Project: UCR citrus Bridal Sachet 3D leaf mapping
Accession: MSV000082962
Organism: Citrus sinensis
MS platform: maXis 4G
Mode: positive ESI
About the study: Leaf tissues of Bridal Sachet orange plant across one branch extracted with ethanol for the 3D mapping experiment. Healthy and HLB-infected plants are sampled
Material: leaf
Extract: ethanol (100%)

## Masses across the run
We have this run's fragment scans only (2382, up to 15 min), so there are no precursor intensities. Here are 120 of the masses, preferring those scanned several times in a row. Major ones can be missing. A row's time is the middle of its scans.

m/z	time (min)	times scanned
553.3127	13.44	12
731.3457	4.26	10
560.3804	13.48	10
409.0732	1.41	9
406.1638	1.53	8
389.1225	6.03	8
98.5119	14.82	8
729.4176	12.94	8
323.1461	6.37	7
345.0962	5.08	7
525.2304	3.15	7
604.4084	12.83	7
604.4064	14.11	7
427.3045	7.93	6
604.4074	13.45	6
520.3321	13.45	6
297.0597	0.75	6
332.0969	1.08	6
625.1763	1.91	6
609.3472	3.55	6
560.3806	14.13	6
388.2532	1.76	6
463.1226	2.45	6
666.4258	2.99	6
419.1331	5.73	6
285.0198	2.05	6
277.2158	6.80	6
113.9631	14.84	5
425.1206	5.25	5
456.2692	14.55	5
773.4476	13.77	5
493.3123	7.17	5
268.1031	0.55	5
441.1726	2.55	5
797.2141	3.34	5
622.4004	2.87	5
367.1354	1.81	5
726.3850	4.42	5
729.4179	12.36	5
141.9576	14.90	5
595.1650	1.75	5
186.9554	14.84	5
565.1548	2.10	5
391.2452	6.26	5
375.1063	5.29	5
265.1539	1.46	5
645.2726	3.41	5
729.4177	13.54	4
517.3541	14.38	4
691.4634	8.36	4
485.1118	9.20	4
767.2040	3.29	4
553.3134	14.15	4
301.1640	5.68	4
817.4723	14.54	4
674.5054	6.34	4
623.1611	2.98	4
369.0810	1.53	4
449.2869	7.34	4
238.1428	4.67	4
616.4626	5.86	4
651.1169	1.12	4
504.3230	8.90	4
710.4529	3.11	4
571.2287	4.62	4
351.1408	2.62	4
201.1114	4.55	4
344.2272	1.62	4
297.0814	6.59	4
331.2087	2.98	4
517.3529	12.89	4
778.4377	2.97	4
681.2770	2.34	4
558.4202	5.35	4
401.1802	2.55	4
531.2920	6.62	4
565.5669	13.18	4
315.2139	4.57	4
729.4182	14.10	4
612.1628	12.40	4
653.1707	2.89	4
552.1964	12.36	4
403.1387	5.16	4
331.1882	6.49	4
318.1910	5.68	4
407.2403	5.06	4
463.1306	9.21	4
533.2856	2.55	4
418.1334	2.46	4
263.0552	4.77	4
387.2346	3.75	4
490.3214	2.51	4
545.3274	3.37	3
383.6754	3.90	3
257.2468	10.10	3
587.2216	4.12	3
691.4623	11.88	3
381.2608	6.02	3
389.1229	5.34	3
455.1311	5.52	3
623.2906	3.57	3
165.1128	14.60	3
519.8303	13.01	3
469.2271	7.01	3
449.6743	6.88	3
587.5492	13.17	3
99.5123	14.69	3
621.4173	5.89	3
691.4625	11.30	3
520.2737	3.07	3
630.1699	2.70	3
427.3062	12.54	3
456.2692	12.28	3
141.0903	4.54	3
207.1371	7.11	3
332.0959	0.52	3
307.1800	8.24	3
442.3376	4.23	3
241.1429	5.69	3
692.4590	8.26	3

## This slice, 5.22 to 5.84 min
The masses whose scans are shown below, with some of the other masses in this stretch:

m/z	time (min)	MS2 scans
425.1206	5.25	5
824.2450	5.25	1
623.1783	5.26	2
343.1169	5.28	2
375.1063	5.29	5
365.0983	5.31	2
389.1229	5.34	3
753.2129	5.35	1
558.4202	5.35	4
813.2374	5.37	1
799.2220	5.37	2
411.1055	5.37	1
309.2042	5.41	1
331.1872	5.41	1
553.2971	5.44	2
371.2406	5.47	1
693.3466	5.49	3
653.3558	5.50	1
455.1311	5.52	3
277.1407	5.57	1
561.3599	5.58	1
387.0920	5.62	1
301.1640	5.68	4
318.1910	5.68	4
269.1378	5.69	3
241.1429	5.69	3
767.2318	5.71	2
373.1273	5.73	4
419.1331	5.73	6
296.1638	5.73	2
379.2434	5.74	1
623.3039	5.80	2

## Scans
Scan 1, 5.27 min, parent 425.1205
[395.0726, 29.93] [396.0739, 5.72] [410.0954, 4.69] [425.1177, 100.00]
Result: [M+Na]+ of C21H22O8, probably Nobiletin, COc1ccc(-c2cc(=O)c3c(OC)c(OC)c(OC)c(OC)c3o2)cc1OC. Likely class: Flavonoids.
Assigned peaks: 395.0726: C19H16NaO8+ (loss of C2H6) | 425.1177: C21H22NaO8+ (precursor)
Possible structures for C21H22O8 [M+Na]+ (probability): Nobiletin, COc1ccc(-c2cc(=O)c3c(OC)c(OC)c(OC)c(OC)c3o2)cc1OC 70% | other 30%

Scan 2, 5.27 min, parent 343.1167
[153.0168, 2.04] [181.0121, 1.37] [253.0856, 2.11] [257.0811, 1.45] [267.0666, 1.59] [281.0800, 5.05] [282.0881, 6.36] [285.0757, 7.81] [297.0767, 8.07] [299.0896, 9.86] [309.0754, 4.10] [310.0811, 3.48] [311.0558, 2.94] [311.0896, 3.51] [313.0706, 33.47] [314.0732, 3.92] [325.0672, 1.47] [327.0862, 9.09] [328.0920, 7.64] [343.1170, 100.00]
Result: Level 2: Scutellarein tetramethyl ether | C19H18O6 | [M+H]+ | COc1ccc(-c2cc(=O)c3c(OC)c(OC)c(OC)cc3o2)cc1.
Assigned peaks: 153.0168: C7H5O4+ | 181.0121: C8H5O5+ | 253.0856: C16H13O3+ (loss of C3H6O3) | 257.0811: C15H13O4+ (loss of C4H6O2) | 267.0666: C16H11O4+ (loss of C3H8O2) | 281.0800: C17H13O4+ (loss of C2H6O2) | 285.0757: C16H13O5+ (loss of C3H6O) | 297.0767: C17H13O5+ (loss of C2H6O) | 299.0896: C17H15O5+ (loss of C2H4O) | 309.0754: C18H13O5+ | 311.0896: C18H15O5+ (loss of CH4O) | 313.0706: C17H13O6+ (loss of C2H6) | 327.0862: C18H15O6+ (loss of CH4) | 343.1170: C19H19O6+ (precursor)

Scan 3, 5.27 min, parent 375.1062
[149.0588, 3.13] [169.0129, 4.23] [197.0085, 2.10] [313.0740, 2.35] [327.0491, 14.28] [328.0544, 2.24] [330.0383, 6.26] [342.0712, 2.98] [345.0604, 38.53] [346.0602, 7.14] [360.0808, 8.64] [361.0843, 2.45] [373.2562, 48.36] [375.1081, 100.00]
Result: The ion is C19H19O8+.

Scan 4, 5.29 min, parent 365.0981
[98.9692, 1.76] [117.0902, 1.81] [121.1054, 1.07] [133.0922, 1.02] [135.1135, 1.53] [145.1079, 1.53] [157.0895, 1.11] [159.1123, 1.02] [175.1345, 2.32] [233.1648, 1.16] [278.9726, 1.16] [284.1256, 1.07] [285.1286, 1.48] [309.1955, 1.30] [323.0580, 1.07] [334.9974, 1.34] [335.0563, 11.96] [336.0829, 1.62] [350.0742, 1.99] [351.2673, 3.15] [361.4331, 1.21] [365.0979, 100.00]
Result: Elutes with scan 2, and together they fit one molecule, C19H18O6, as [M+H]+ there and [M+Na]+ here. That would make the ion C19H18NaO6+.

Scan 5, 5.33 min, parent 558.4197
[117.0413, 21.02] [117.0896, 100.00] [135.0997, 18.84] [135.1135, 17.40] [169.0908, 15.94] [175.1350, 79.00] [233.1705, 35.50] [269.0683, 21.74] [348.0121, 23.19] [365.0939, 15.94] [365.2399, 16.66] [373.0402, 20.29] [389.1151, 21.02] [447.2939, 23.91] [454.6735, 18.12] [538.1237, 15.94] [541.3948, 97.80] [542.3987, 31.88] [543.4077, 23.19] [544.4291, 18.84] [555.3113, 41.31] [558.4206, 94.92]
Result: The ion is C27H60NO10+. Another ion of the same compound would help confirm this.

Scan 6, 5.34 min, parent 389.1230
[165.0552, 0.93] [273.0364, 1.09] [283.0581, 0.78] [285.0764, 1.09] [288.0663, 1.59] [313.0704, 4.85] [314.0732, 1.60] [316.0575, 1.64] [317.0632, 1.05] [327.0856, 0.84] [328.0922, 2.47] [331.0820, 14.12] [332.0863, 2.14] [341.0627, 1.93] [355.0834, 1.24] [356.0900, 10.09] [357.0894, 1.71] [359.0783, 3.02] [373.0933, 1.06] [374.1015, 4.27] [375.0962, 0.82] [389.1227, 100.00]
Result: Tentative: Artemetin (C20H20O8, [M+H]+), c12cc(OC)c(OC)c(O)c1c(=O)c(OC)c(-c1ccc(OC)c(OC)c1)o2, or a close isomer. Class: Flavonoids.
Assigned peaks: 165.0552: C9H9O3+ | 283.0581: C16H11O5+ | 285.0764: C16H13O5+ | 313.0704: C17H13O6+ (loss of C3H8O2) | 327.0856: C18H15O6+ (loss of C2H6O2) | 331.0820: C17H15O7+ (loss of C3H6O) | 341.0627: C18H13O7+ | 359.0783: C18H15O8+ (loss of C2H6) | 373.0933: C19H17O8+ (loss of CH4) | 389.1227: C20H21O8+ (precursor)

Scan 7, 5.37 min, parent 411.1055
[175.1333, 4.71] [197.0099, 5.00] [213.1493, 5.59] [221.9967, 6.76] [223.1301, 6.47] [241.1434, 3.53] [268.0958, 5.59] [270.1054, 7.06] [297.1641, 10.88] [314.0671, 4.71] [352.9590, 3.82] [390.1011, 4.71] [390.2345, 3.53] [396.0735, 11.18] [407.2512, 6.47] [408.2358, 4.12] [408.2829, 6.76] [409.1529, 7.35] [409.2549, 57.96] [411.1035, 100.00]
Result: Elutes with scan 6, and the two masses fit one molecule, C20H20O8, as [M+H]+ there and [M+Na]+ here. That would make the ion C20H20NaO8+.

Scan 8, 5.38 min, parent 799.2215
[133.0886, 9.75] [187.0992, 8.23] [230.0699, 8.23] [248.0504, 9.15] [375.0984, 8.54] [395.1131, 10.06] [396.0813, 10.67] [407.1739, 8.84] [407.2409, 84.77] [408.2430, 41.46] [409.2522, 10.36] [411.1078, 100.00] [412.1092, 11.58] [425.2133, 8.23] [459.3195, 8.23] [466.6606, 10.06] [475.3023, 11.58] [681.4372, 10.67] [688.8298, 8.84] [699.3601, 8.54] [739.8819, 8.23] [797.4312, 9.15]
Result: Elutes with scan 6, and the two masses fit one molecule, C20H20O8, as [M+H]+ there and [2M+Na]+ here. That would make the ion C40H40NaO16+.

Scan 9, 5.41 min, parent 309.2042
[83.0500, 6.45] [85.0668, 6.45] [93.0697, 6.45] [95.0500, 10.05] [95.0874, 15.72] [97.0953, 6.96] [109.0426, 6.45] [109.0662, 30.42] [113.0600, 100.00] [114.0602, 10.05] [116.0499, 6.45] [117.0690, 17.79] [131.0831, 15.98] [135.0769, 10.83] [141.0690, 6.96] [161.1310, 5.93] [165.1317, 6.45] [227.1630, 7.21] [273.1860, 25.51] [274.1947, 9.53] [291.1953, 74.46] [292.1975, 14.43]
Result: Best ion formula, uncertain: C18H29O4+. This scan alone may not settle the call.
Assigned peaks: 83.0500: C5H7O+ | 93.0697: C7H9+ | 95.0500: C6H7O+ | 113.0600: C6H9O2+ | 117.0690: C9H9+ | 141.0690: C11H9+ | 161.1310: C12H17+ | 227.1630: C13H23O3+ (loss of C5H6O) | 273.1860: C18H25O2+ (loss of 2 H2O) | 291.1953: C18H27O3+ (loss of H2O)

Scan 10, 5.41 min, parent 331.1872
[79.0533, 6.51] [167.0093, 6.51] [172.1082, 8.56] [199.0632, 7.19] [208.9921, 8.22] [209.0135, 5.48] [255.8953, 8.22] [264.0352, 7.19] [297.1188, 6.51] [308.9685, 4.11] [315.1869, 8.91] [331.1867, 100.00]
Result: Best ion formula, uncertain: C18H28NaO4+. Another ion of the same compound would help confirm this.

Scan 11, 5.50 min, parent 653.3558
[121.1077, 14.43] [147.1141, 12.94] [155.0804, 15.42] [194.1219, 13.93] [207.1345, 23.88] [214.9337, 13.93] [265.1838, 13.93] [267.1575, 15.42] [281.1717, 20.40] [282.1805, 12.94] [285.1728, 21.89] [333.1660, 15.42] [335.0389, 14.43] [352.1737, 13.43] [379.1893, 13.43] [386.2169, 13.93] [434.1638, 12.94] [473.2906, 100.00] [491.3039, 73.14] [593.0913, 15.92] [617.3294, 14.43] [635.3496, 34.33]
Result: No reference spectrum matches. No confident formula. Precursor loses 2 H2O to 617.3294, C6H10O5 to 491.3039, C6H12O6 to 473.2906.

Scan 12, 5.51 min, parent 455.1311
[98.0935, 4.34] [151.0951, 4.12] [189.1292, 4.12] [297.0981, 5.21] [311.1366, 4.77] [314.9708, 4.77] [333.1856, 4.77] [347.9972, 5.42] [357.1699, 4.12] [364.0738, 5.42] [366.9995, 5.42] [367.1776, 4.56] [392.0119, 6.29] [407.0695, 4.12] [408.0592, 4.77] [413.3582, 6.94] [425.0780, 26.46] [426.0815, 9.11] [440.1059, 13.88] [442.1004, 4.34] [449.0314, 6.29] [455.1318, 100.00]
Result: Best ion formula, uncertain: C22H24NaO9+. This scan alone may not settle the call.

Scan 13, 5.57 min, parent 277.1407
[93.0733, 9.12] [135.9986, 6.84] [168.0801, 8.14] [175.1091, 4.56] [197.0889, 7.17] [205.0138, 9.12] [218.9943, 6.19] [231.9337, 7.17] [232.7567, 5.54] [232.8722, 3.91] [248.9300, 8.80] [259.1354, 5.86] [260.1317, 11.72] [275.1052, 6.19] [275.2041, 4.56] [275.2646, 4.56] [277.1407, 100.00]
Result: Best ion formula, uncertain: C14H22NaO4+. Another ion of the same compound would help confirm this.

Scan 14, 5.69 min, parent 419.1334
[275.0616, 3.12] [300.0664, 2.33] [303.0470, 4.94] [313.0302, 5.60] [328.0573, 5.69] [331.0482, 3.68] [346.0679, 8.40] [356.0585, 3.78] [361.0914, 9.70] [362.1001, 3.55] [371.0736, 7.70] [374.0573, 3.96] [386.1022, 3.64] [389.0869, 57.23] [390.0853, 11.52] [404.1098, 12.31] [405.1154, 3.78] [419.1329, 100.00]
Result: Tentatively 7-Hydroxy-3,3',4',5,6,8-hexamethoxyflavone, COc1ccc(-c2oc3c(OC)c(O)c(OC)c(OC)c3c(=O)c2OC)cc1OC or a related isomer (C21H22O9, [M+H]+). Likely class: Flavonoids.
Assigned peaks: 303.0470: C15H11O7+ | 361.0914: C18H17O8+ (loss of C3H6O) | 371.0736: C19H15O8+ | 389.0869: C19H17O9+ (loss of C2H6) | 419.1329: C21H23O9+ (precursor)

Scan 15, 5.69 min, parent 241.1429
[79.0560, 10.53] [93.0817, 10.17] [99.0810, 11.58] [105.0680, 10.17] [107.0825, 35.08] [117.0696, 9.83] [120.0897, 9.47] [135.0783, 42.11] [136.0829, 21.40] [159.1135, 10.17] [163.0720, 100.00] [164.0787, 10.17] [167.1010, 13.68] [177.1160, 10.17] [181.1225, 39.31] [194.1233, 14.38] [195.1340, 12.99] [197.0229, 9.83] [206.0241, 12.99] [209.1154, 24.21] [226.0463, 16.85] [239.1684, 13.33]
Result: Best ion formula, uncertain: C13H21O4+. This scan alone may not settle the call. Some main peaks are unassigned, so the spectrum may be mixed.

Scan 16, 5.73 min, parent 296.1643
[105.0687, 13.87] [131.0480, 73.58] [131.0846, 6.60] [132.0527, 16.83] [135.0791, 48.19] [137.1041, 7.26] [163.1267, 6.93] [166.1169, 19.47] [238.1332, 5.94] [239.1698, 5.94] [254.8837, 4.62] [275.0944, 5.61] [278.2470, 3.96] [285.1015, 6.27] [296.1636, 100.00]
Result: Best ion formula, uncertain: C19H22NO2+. This scan alone may not settle the call.
Assigned peaks: 105.0687: C8H9+ | 131.0480: C9H7O+ | 131.0846: C10H11+ | 135.0791: C9H11O+ | 296.1636: C19H22NO2+ (precursor)

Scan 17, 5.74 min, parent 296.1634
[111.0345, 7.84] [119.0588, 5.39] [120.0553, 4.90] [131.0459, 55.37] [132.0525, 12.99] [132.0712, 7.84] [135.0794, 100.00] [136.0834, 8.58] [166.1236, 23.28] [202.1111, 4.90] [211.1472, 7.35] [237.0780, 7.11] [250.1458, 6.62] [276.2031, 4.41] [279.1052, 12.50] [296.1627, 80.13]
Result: Tentatively Herclavine, COc1ccc(CCN(C)C(=O)C=Cc2ccccc2)cc1 (C19H21NO2, [M+H]+). This scan alone may not settle the call.
Assigned peaks: 135.0794: C9H11O+ | 166.1236: C10H16NO+ | 211.1472: C16H19+ (loss of C3H3NO2) | 296.1627: C19H22NO2+ (precursor)
Possible structures for C19H21NO2 [M+H]+ (probability): Herclavine, COc1ccc(CCN(C)C(=O)C=Cc2ccccc2)cc1 50% | CC(NC(=O)C=Cc1ccccc1)=C1C(=O)CC2C1C2(C)C 5% | other 45%

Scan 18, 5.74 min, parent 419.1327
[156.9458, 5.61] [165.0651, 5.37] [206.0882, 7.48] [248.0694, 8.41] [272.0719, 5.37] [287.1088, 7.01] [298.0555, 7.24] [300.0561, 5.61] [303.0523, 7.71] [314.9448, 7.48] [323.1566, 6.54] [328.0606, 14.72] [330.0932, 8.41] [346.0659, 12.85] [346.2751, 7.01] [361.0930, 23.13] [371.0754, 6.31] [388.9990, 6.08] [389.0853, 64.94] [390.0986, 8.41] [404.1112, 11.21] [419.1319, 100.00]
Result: Likely formula C21H22O9 ([M+H]+, ion C21H23O9+). Likely class: Flavonoids.
Assigned peaks: 287.1088: C13H19O7+ | 361.0930: C18H17O8+ (loss of C3H6O) | 371.0754: C19H15O8+ | 389.0853: C19H17O9+ (loss of C2H6) | 419.1319: C21H23O9+ (precursor)

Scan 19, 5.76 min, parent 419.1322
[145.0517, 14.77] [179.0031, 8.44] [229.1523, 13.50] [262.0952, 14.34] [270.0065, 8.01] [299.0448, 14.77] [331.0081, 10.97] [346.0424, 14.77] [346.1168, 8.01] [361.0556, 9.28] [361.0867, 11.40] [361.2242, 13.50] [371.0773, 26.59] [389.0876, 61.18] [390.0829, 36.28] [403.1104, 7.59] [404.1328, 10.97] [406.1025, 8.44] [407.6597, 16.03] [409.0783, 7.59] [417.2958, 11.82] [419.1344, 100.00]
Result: The ion is C21H23O9+. This scan alone may not settle the call.

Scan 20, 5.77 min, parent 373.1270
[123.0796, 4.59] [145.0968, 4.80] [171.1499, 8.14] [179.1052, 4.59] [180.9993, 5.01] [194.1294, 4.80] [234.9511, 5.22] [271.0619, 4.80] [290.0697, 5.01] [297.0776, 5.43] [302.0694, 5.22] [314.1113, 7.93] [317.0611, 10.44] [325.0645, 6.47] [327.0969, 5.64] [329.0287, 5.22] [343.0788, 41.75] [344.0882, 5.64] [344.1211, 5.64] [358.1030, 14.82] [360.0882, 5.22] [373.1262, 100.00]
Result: Likely formula C20H20O7 ([M+H]+, ion C20H21O7+).

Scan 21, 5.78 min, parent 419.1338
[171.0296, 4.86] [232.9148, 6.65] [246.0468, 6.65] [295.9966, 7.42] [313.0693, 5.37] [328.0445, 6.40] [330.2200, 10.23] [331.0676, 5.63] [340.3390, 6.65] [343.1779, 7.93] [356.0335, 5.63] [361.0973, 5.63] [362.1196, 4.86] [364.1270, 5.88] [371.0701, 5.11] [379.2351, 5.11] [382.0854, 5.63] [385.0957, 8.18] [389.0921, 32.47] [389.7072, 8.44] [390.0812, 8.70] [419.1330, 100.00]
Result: The ion is C21H23O9+. This scan alone may not settle the call.

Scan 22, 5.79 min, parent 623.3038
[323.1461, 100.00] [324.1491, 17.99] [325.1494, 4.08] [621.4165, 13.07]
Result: Best ion formula, uncertain: C30H48NaO12+.

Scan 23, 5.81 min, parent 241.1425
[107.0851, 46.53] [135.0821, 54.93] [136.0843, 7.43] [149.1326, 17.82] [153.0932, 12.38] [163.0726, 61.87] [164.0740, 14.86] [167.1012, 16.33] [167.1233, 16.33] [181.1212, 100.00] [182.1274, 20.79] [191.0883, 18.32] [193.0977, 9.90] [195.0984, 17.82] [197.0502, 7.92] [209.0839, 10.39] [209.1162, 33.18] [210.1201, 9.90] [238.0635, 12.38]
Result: Best ion formula, uncertain: C13H21O4+. This scan alone may not settle the call. Some main peaks are unassigned, so the spectrum may be mixed.

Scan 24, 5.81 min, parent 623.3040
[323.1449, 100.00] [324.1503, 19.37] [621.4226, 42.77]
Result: Best ion formula, uncertain: C30H48NaO12+.

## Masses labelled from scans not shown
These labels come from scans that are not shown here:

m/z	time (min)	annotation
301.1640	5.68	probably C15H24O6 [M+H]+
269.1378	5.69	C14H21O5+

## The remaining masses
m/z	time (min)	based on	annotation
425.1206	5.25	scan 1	likely Nobiletin, C21H22O8 [M+Na]+
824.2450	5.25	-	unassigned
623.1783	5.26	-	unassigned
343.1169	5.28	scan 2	putatively Scutellarein tetramethyl ether, C19H18O6 [M+H]+
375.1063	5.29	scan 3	probably C19H19O8+
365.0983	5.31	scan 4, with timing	probably [M+Na]+ of the molecule that gives 343.1169 (putatively Scutellarein tetramethyl ether)
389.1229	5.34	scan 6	tentatively Artemetin or an isomer, C20H20O8 [M+H]+
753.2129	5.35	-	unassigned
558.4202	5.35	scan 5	probably C27H60NO10+
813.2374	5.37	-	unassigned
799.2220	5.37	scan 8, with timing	probably [2M+Na]+ of the molecule that gives 389.1229 (tentatively Artemetin or an isomer)
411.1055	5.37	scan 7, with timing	probably [M+Na]+ of the molecule that gives 389.1229 (tentatively Artemetin or an isomer)
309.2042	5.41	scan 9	tentatively C18H29O4+
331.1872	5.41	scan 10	tentatively C18H28NaO4+
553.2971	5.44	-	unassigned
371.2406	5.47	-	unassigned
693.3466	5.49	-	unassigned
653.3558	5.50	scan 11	unassigned
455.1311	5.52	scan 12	tentatively C22H24NaO9+
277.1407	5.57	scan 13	tentatively C14H22NaO4+
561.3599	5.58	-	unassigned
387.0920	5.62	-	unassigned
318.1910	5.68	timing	probably [M+NH4]+ of the molecule that gives 301.1640 (C15H24O6)
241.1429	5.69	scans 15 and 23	tentatively C13H21O4+ (the spectrum may be mixed)
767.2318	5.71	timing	probably [2M+Na]+ of the molecule that gives 373.1273 (C20H20O7)
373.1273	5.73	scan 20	probably C20H20O7 [M+H]+
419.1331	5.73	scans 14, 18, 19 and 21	tentatively 7-Hydroxy-3,3',4',5,6,8-hexamethoxyflavone or an isomer, C21H22O9 [M+H]+
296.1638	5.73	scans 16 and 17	tentatively Herclavine, C19H21NO2 [M+H]+
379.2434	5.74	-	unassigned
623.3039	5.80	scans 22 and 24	tentatively C30H48NaO12+

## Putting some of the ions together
- At 5.28 min, 2 masses probably come from one molecule, putatively Scutellarein tetramethyl ether (C19H18O6): 343.1169 [M+H]+ and 365.0983 [M+Na]+.
- At 5.34 min, 3 masses probably come from one molecule, tentatively Artemetin or an isomer (C20H20O8): 389.1229 [M+H]+, 411.1055 [M+Na]+ and 799.2220 [2M+Na]+.
- At 5.68 min, 2 masses probably come from one molecule, C15H24O6: 301.1640 [M+H]+ and 318.1910 [M+NH4]+.
- At 5.73 min, 2 masses probably come from one molecule, C20H20O7: 373.1273 [M+H]+ and 767.2318 [2M+Na]+.